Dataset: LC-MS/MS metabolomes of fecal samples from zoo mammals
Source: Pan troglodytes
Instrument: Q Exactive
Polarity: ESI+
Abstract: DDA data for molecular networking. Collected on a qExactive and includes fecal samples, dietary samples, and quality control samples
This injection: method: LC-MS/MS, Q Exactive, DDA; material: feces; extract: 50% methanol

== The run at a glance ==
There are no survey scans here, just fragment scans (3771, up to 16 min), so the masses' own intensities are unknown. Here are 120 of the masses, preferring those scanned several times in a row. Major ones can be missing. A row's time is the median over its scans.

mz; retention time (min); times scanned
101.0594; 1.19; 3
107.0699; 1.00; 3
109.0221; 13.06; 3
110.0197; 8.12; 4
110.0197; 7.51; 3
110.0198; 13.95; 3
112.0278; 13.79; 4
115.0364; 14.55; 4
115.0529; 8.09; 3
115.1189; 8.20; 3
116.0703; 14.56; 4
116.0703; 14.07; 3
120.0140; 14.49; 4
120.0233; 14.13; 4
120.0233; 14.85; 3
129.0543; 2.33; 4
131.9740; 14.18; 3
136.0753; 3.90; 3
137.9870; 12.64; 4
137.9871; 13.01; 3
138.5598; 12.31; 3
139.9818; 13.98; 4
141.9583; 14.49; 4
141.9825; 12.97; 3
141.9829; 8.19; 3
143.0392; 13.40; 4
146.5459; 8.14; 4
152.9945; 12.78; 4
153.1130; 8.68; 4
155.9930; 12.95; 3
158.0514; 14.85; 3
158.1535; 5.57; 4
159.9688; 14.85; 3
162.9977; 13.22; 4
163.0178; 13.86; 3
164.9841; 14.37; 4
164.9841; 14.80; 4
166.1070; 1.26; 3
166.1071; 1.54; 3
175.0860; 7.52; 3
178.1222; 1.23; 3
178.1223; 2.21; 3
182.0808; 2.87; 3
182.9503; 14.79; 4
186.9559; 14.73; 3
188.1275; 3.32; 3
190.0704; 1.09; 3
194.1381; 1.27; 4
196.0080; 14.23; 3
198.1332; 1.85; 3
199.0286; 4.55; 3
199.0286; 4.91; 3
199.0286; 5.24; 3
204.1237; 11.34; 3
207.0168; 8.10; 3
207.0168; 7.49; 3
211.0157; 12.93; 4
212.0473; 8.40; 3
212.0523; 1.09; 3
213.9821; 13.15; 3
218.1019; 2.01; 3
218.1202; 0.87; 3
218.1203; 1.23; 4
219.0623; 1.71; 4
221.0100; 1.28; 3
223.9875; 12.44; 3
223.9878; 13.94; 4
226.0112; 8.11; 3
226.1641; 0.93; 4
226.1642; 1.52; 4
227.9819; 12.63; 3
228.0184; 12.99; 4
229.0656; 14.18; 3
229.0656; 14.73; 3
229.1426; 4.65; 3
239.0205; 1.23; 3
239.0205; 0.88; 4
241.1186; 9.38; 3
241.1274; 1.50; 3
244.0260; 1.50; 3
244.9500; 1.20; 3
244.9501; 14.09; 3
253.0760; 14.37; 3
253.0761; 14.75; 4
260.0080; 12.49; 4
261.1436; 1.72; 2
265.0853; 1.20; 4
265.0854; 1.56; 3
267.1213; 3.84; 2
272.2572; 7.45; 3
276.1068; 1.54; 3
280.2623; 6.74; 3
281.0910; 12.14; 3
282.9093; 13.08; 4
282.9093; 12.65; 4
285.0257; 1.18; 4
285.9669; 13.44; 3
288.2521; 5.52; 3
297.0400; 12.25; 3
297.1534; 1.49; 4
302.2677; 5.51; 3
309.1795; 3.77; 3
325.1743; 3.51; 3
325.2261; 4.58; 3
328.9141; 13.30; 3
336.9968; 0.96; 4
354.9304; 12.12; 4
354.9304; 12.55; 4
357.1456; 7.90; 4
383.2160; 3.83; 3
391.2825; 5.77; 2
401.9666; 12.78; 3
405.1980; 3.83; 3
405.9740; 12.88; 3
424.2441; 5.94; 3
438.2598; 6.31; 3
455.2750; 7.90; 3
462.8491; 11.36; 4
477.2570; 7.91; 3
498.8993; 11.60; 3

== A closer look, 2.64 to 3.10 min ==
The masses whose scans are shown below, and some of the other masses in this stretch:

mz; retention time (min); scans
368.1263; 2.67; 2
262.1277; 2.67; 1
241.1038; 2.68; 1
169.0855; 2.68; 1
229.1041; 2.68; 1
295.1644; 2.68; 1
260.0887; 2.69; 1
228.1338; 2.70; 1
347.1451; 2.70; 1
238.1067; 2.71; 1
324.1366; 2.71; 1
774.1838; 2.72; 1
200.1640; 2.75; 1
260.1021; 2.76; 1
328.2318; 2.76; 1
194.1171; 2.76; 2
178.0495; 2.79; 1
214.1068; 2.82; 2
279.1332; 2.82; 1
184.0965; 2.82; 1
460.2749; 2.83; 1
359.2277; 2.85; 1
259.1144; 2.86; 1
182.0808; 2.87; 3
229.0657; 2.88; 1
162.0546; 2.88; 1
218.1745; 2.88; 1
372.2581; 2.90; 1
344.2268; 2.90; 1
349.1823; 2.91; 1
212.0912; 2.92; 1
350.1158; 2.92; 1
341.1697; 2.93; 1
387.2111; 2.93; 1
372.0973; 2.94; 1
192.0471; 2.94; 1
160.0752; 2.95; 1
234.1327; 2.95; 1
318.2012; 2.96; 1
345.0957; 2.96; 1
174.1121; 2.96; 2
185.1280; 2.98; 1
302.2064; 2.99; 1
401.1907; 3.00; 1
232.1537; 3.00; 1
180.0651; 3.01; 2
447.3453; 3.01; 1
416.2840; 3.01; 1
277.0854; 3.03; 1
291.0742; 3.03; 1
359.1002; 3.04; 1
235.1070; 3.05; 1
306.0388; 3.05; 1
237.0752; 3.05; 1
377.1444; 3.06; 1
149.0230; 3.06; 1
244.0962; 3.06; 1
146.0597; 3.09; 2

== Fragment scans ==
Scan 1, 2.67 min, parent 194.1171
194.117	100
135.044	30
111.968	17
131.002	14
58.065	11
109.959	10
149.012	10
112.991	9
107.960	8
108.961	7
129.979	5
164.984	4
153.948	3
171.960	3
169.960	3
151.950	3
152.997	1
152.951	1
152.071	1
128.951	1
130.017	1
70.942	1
Likely formula C11H15NO2 ([M+H]+, ion C11H16NO2+).

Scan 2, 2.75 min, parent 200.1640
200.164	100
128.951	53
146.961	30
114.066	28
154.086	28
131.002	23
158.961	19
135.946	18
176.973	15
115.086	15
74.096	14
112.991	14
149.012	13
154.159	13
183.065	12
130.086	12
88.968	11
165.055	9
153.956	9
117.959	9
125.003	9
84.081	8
Ion formula probably C11H22NO2+. Another ion of the same compound would help confirm this. Much of the strong signal is not assigned to this ion.

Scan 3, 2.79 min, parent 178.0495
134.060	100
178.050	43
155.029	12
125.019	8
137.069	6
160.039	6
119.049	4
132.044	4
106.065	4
Likely formula C9H7NO3 ([M+H]+, ion C9H8NO3+).
Peaks:
- m/z 119.049 C8H7O+ (CHNO2 lost)
- m/z 132.044 C8H6NO+ (CH2O2 lost)
- m/z 134.060 C8H8NO+ (CO2 lost)
- m/z 160.039 C9H6NO2+ (H2O lost)
- m/z 178.050 precursor

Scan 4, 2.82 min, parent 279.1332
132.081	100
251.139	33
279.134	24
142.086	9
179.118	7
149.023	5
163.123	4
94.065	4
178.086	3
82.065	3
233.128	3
The ion is C14H19N2O4+.
Peaks:
- m/z 132.081 C9H10N+
- m/z 142.086 C7H12NO2+
- m/z 149.023 C8H5O3+
- m/z 179.118 C10H15N2O+
- m/z 251.139 C13H19N2O3+ (CO lost)
- m/z 279.134 precursor

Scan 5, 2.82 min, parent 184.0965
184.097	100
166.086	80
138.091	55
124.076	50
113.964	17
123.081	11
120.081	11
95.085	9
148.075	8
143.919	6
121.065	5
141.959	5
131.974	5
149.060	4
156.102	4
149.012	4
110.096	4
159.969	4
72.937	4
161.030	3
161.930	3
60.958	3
Likely formula C9H13NO3 ([M+H]+, ion C9H14NO3+).
Peaks:
- m/z 95.085 C7H11+ (C2H3NO3 lost)
- m/z 110.096 C7H12N+ (C2H2O3 lost)
- m/z 120.081 C8H10N+ (CH2O2 + H2O lost)
- m/z 121.065 C8H9O+ (CH5NO2 lost)
- m/z 123.081 C8H11O+ (CH3NO2 lost)
- m/z 124.076 C7H10NO+ (C2H4O2 lost)
- m/z 138.091 C8H12NO+ (CH2O2 lost)
- m/z 148.075 C9H10NO+ (2 H2O lost)
- m/z 149.060 C9H9O2+ (H2O + NH3 lost)
- m/z 156.102 C8H14NO2+ (CO lost)
- m/z 166.086 C9H12NO2+ (H2O lost)
- m/z 184.097 precursor

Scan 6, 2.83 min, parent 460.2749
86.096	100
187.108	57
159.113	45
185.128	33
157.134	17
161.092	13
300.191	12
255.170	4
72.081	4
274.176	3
Likely formula C20H37N5O7 ([M+H]+, ion C20H38N5O7+). Class: Carboxylic acids and derivatives.
Candidates for C20H37N5O7 [M+H]+, with the chance of each:
- CCC(C)C(NC(=O)C(NC(=O)C(N)CO)C(C)C)C(=O)NC(C)C(=O)NC(C)C(=O)O (in silico), p=0.11
- other, p=0.89
Peaks:
- m/z 72.081 C4H10N+
- m/z 86.096 C5H12N+
- m/z 157.134 C8H17N2O+
- m/z 159.113 C7H15N2O2+
- m/z 161.092 C6H13N2O3+
- m/z 185.128 C9H17N2O2+
- m/z 187.108 C8H15N2O3+
- m/z 255.170 C13H23N2O3+
- m/z 300.191 C14H26N3O4+

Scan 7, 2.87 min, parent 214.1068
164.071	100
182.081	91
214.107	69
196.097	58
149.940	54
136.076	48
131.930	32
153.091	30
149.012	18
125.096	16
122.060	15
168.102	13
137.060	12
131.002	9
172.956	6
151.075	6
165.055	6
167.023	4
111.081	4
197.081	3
Likely formula C10H15NO4 ([M+H]+, ion C10H16NO4+).
Peaks:
- m/z 122.060 C7H8NO+ (C3H8O3 lost)
- m/z 125.096 C8H13O+ (C2H3NO3 lost)
- m/z 136.076 C8H10NO+ (C2H6O3 lost)
- m/z 137.060 C8H9O2+ (C2H7NO2 lost)
- m/z 151.075 C9H11O2+ (CH5NO2 lost)
- m/z 153.091 C9H13O2+ (CH3NO2 lost)
- m/z 164.071 C9H10NO2+
- m/z 165.055 C9H9O3+
- m/z 168.102 C9H14NO2+ (CH2O2 lost)
- m/z 182.081 C9H12NO3+ (CH4O lost)
- m/z 196.097 C10H14NO3+ (H2O lost)
- m/z 214.107 precursor

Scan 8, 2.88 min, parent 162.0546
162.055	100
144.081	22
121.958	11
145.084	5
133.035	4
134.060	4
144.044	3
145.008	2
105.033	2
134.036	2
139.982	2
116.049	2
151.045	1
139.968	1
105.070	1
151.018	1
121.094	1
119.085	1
Ion formula probably C9H8NO2+.

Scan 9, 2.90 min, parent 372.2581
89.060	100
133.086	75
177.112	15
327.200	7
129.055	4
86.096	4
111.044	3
Likely formula C16H34O8 ([M+NH4]+, ion C16H38NO8+).
Peaks:
- m/z 89.060 C4H9O2+
- m/z 129.055 C6H9O3+
- m/z 133.086 C6H13O3+
- m/z 177.112 C8H17O4+
- m/z 327.200 C14H31O8+ (C2H7N lost)

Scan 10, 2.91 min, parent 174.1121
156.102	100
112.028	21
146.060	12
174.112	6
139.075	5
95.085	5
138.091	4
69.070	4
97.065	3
Likely formula C8H15NO3 ([M+H]+, ion C8H16NO3+).
Peaks:
- m/z 95.085 C7H11+ (CH5NO3 lost)
- m/z 138.091 C8H12NO+ (2 H2O lost)
- m/z 139.075 C8H11O2+ (H2O + NH3 lost)
- m/z 156.102 C8H14NO2+ (H2O lost)
- m/z 174.112 precursor

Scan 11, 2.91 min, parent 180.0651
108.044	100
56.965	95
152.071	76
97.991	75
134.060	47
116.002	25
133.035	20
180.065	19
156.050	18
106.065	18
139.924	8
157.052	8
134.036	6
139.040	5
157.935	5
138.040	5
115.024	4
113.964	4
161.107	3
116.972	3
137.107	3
The ion is C9H10NO3+.
Peaks:
- m/z 106.065 C7H8N+ (C2H2O3 lost)
- m/z 108.044 C6H6NO+ (C3H4O2 lost)
- m/z 134.060 C8H8NO+ (CH2O2 lost)
- m/z 139.040 C7H7O3+ (C2H3N lost)
- m/z 152.071 C8H10NO2+ (CO lost)
- m/z 180.065 precursor

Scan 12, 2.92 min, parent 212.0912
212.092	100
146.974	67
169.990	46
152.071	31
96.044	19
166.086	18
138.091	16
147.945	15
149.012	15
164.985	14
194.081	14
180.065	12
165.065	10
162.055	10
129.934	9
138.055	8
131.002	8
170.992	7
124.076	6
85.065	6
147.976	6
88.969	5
Ion formula probably C10H14NO4+.

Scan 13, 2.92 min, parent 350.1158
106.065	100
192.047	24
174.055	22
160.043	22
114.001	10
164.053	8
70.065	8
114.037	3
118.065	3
Ampicillin, C16H19N3O4S, [M+H]+, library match (level 2). SMILES C(N)(C(=O)NC1C(=O)N2C1SC(C)(C)C2C(=O)O)c1ccccc1.
Peaks:
- m/z 70.065 C4H8N+
- m/z 106.065 C7H8N+ (*C(N)c1ccccc1)
- m/z 114.001 C4H4NOS+
- m/z 114.037 C5H8NS+
- m/z 118.065 C8H8N+
- m/z 160.043 C6H10NO2S+
- m/z 164.053 C9H10NS+
- m/z 174.055 C10H8NO2+
- m/z 192.047 C10H10NOS+

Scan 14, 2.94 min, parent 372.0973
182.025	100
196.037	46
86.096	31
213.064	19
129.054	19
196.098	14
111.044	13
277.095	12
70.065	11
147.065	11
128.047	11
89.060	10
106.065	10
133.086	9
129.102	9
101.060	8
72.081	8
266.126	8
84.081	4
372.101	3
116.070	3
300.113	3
Comes out with scan 13, and the two masses fit one molecule, C16H19N3O4S, as [M+H]+ there and [M+Na]+ here. [M+Na]+ of C16H19N3O4S. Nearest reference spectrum Ampicillin, C12SC(C)(C)C(C(=O)O)N1C(=O)C2NC(=O)C(N)c1ccccc1; the fit is partial, so an isomer is as likely. (Organoheterocyclic compounds / Lactams).
Peaks:
- m/z 106.065 C7H8N+
- m/z 128.047 C7H7NNa+
- m/z 196.037 C10H7NNaO2+
- m/z 213.064 C10H10N2NaO2+
- m/z 266.126 C14H17N3NaO+
- m/z 277.095 C15H14N2NaO2+ (CH5NO2S lost)
- m/z 300.113 C14H19N3NaOS+ (C2O3 lost)
- m/z 372.101 precursor

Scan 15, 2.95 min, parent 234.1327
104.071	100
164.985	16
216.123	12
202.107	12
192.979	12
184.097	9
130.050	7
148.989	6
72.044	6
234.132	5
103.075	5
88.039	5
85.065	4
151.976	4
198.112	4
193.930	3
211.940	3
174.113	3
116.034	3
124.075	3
[M+H]+ of C10H19NO5; best candidate, uncertain: Methyl pantothenate, COC(=O)CCNC(=O)C(O)C(C)(C)CO. Class: Carboxylic acids and derivatives.
Candidates for C10H19NO5 [M+H]+, with the chance of each:
- Methyl pantothenate, COC(=O)CCNC(=O)C(O)C(C)(C)CO, p=0.62
- other, p=0.38
Peaks:
- m/z 72.044 C3H6NO+
- m/z 85.065 C5H9O+
- m/z 88.039 C3H6NO2+
- m/z 103.075 C5H11O2+
- m/z 104.071 C4H10NO2+
- m/z 130.050 C5H8NO3+
- m/z 184.097 C9H14NO3+
- m/z 198.112 C10H16NO3+ (2 H2O lost)
- m/z 202.107 C9H16NO4+ (CH4O lost)
- m/z 216.123 C10H18NO4+ (H2O lost)
- m/z 234.132 precursor

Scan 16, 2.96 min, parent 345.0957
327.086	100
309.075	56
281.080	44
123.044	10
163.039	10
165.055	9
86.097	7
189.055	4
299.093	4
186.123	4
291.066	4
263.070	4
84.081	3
Likely formula C18H16O7 ([M+H]+, ion C18H17O7+).
Peaks:
- m/z 123.044 C7H7O2+
- m/z 163.039 C9H7O3+
- m/z 165.055 C9H9O3+
- m/z 189.055 C11H9O3+
- m/z 281.080 C17H13O4+ (CH2O2 + H2O lost)
- m/z 309.075 C18H13O5+ (2 H2O lost)
- m/z 327.086 C18H15O6+ (H2O lost)

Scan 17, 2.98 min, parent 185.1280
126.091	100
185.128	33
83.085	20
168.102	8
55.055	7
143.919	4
The ion is C9H17N2O2+.
Peaks:
- m/z 55.055 C4H7+
- m/z 83.085 C6H11+
- m/z 126.091 C7H12NO+ (C2H5NO lost)
- m/z 168.102 C9H14NO2+ (NH3 lost)
- m/z 185.128 precursor

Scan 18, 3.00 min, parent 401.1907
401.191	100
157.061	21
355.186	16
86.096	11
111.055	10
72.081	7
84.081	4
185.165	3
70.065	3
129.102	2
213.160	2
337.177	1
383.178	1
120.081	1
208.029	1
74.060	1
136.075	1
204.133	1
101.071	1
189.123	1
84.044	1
Ion formula probably C18H29N2O8+.
Peaks:
- m/z 70.065 C4H8N+
- m/z 72.081 C4H10N+
- m/z 74.060 C3H8NO+
- m/z 84.081 C5H10N+
- m/z 86.096 C5H12N+
- m/z 111.055 C5H7N2O+
- m/z 120.081 C8H10N+
- m/z 129.102 C6H13N2O+
- m/z 136.075 C8H10NO+
- m/z 157.061 C6H9N2O3+
- m/z 185.165 C10H21N2O+
- m/z 213.160 C11H21N2O2+
- m/z 355.186 C17H27N2O6+ (CH2O2 lost)
- m/z 401.191 precursor

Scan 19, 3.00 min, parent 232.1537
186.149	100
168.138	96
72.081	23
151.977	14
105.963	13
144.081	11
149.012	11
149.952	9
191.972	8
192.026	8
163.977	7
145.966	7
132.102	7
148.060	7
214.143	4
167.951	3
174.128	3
The ion is C11H22NO4+. Class: Carboxylic acids and derivatives.
Peaks:
- m/z 72.081 C4H10N+
- m/z 132.102 C6H14NO2+
- m/z 144.081 C10H10N+
- m/z 148.060 C5H10NO4+ (C6H12 lost)
- m/z 168.138 C10H18NO+ (CH2O2 + H2O lost)
- m/z 186.149 C10H20NO2+ (CH2O2 lost)

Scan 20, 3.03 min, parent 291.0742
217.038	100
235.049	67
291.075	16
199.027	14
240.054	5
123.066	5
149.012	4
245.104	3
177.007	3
Likely metal adduct ion.

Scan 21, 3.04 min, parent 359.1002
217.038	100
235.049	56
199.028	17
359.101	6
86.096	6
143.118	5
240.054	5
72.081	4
By mass alone: 143.118 C7H15N2O+, 86.096 C5H12N+. Tentative formulas, best first: C13H19N4O6S+ 0.18. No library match.

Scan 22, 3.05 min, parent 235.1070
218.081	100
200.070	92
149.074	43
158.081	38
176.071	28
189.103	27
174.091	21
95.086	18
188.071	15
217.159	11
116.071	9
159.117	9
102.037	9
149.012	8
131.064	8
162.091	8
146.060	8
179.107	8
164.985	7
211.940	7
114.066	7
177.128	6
Likely formula C12H14N2O3 ([M+H]+, ion C12H15N2O3+).
Candidates for C12H14N2O3 [M+H]+, with the chance of each:
- 5-Methoxytryptophan, COc1ccc2[nH]cc(CC(N)C(=O)O)c2c1, p=0.20
- 2-amino-3-(4-methoxy-1H-indol-3-yl)propanoic acid, COc1cccc2[nH]cc(CC(N)C(=O)O)c12, p=0.04
- 2-amino-4-(5-hydroxy-1H-indol-3-yl)butanoic acid, NC(CCc1c[nH]c2ccc(O)cc12)C(=O)O, p=0.04
- other, p=0.72
Peaks:
- m/z 95.086 C7H11+
- m/z 116.071 C5H10NO2+
- m/z 146.060 C9H8NO+ (C3H7NO2 lost)
- m/z 158.081 C7H12NO3+ (C5H3N lost)
- m/z 162.091 C10H12NO+ (C2H3NO2 lost)
- m/z 174.091 C11H12NO+ (CH3NO2 lost)
- m/z 176.071 C10H10NO2+ (C2H5NO lost)
- m/z 179.107 C11H15O2+ (CN2O lost)
- m/z 188.071 C11H10NO2+ (CH5NO lost)
- m/z 189.103 C11H13N2O+ (CH2O2 lost)
- m/z 200.070 C12H10NO2+ (H2O + NH3 lost)
- m/z 218.081 C12H12NO3+ (NH3 lost)

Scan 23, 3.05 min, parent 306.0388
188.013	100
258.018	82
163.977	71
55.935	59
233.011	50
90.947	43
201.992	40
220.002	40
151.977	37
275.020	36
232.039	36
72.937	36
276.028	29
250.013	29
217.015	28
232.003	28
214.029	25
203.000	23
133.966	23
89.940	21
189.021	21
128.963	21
Mass differences fit CH2O to 276.028, C2H2O3 to 232.039. No formula scored well. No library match.

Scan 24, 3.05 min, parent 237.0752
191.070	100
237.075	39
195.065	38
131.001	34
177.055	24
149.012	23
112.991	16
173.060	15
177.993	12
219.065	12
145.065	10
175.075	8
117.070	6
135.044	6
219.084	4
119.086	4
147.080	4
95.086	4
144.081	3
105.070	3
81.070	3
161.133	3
The ion is C12H13O5+.
Candidates for C12H12O5 [M+H]+, with the chance of each:
- Radicinin, CC=Cc1cc2c(c(=O)o1)C(=O)C(O)C(C)O2, p=0.46
- other, p=0.54
Peaks:
- m/z 117.070 C9H9+
- m/z 135.044 C8H7O2+
- m/z 145.065 C10H9O+ (C2H4O4 lost)
- m/z 173.060 C11H9O2+ (CH2O2 + H2O lost)
- m/z 175.075 C11H11O2+ (CH2O3 lost)
- m/z 177.055 C10H9O3+ (C2H4O2 lost)
- m/z 191.070 C11H11O3+ (CH2O2 lost)
- m/z 195.065 C10H11O4+ (C2H2O lost)
- m/z 219.065 C12H11O4+ (H2O lost)
- m/z 237.075 precursor

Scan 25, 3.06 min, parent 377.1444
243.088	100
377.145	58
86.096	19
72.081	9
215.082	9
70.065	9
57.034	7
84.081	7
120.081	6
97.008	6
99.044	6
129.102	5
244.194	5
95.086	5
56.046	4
Likely Riboflavin, Cc1cc2nc3c(=O)[nH]c(=O)nc-3n(CC(O)C(O)C(O)CO)c2cc1C (C17H20N4O6, [M+H]+). Class: Pteridines and derivatives.
Candidates for C17H20N4O6 [M+H]+, with the chance of each:
- Riboflavin, Cc1cc2nc3c(=O)[nH]c(=O)nc-3n(CC(O)C(O)C(O)CO)c2cc1C, p=0.80
- other, p=0.20
Peaks:
- m/z 57.034 C3H5O+
- m/z 70.065 C4H8N+
- m/z 72.081 C4H10N+
- m/z 84.081 C5H10N+
- m/z 86.096 C5H12N+
- m/z 95.086 C7H11+
- m/z 99.044 C5H7O2+
- m/z 120.081 C8H10N+
- m/z 129.102 C6H13N2O+
- m/z 215.082 C12H11N2O2+
- m/z 243.088 C12H11N4O2+ (*n1c2nc(=O)[nH]c(=O)c-2nc2cc(C)c(C)cc21)
- m/z 377.145 precursor

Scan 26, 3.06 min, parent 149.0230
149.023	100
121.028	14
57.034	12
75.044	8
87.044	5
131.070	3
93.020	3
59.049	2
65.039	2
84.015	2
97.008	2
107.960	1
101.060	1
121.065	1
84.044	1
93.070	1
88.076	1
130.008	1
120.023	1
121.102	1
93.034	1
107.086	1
Ion formula probably C8H5O3+.

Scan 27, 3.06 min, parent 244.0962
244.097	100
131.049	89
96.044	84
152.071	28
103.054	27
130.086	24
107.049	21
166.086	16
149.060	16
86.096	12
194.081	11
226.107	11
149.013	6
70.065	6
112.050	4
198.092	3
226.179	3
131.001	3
The ion is C14H14NO3+.
Peaks:
- m/z 70.065 C4H8N+
- m/z 96.044 C5H6NO+
- m/z 103.054 C8H7+
- m/z 107.049 C7H7O+
- m/z 131.049 C9H7O+
- m/z 149.060 C9H9O2+ (C5H5NO lost)
- m/z 152.071 C8H10NO2+ (C6H4O lost)
- m/z 194.081 C10H12NO3+ (C4H2 lost)
- m/z 244.097 precursor

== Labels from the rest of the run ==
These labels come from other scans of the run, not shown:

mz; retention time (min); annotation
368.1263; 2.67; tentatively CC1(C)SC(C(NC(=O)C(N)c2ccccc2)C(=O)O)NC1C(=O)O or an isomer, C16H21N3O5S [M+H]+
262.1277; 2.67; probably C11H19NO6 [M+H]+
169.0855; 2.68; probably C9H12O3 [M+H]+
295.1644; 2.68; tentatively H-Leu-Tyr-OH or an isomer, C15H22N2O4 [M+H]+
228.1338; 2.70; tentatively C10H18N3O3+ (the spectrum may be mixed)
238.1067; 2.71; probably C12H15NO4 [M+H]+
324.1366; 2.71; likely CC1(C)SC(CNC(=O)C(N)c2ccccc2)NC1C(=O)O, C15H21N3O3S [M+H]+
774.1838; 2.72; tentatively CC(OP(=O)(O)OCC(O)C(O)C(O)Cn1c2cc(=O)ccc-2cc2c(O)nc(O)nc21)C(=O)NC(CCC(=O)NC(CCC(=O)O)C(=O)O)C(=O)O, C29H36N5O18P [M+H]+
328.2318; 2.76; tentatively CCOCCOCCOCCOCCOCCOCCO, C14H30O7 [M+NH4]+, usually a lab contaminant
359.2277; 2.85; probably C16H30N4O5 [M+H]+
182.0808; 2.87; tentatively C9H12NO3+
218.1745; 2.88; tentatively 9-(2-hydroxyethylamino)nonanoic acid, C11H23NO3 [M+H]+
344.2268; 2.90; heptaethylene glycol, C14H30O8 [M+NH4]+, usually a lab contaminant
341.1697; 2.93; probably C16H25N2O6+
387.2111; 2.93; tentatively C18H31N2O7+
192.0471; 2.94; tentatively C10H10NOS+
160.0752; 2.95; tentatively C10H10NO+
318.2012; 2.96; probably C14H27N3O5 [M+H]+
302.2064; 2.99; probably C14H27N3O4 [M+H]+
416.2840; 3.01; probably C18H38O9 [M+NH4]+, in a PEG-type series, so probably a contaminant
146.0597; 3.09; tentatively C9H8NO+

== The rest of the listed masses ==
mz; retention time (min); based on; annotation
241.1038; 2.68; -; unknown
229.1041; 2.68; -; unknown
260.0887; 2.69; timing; probably [M+Na]+ of the molecule that gives 238.1067 (C12H15NO4)
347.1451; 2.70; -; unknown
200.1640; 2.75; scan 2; tentatively C11H22NO2+ (the spectrum may be mixed)
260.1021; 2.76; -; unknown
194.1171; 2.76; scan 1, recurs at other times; probably C11H15NO2 [M+H]+ (perhaps background, or a peak's tail)
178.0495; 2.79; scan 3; probably C9H7NO3 [M+H]+
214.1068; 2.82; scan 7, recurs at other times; probably C10H15NO4 [M+H]+ (perhaps background, or a peak's tail)
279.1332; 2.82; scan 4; C14H19N2O4+
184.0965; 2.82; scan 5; probably C9H13NO3 [M+H]+
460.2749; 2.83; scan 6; probably C20H37N5O7 [M+H]+
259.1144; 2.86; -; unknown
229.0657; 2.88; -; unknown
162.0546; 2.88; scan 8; tentatively C9H8NO2+
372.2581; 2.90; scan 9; probably C16H34O8 [M+NH4]+, in a PEG-type series, so probably a contaminant
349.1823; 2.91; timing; probably [M+Na]+ of the molecule that gives 344.2268 (heptaethylene glycol), usually a lab contaminant
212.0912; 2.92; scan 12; tentatively C10H14NO4+
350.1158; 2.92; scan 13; putatively Ampicillin, C16H19N3O4S [M+H]+
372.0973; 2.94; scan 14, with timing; probably [M+Na]+ of the molecule that gives 350.1158 (putatively Ampicillin)
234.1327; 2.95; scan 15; tentatively Methyl pantothenate, C10H19NO5 [M+H]+
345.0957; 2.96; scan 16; probably C18H16O7 [M+H]+
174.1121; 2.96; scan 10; probably C8H15NO3 [M+H]+
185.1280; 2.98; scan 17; C9H17N2O2+
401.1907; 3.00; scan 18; tentatively C18H29N2O8+
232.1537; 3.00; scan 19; C11H22NO4+
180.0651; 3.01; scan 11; C9H10NO3+
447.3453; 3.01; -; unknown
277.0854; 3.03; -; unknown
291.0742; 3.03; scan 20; probably a metal adduct ion
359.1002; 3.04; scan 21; unknown
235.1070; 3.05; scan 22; probably C12H14N2O3 [M+H]+
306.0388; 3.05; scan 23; unknown
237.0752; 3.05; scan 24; C12H13O5+
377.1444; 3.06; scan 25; likely Riboflavin, C17H20N4O6 [M+H]+
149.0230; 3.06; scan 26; tentatively C8H5O3+
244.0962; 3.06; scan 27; C14H14NO3+

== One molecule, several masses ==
- At 2.71 min, 2 masses probably come from one molecule, C12H15NO4: 238.1067 [M+H]+ and 260.0887 [M+Na]+.
- At 2.90 min, 2 masses probably come from one molecule, heptaethylene glycol (C14H30O8), usually a lab contaminant: 344.2268 [M+NH4]+ and 349.1823 [M+Na]+.
- At 2.92 min, 2 masses probably come from one molecule, putatively Ampicillin (C16H19N3O4S): 350.1158 [M+H]+ and 372.0973 [M+Na]+.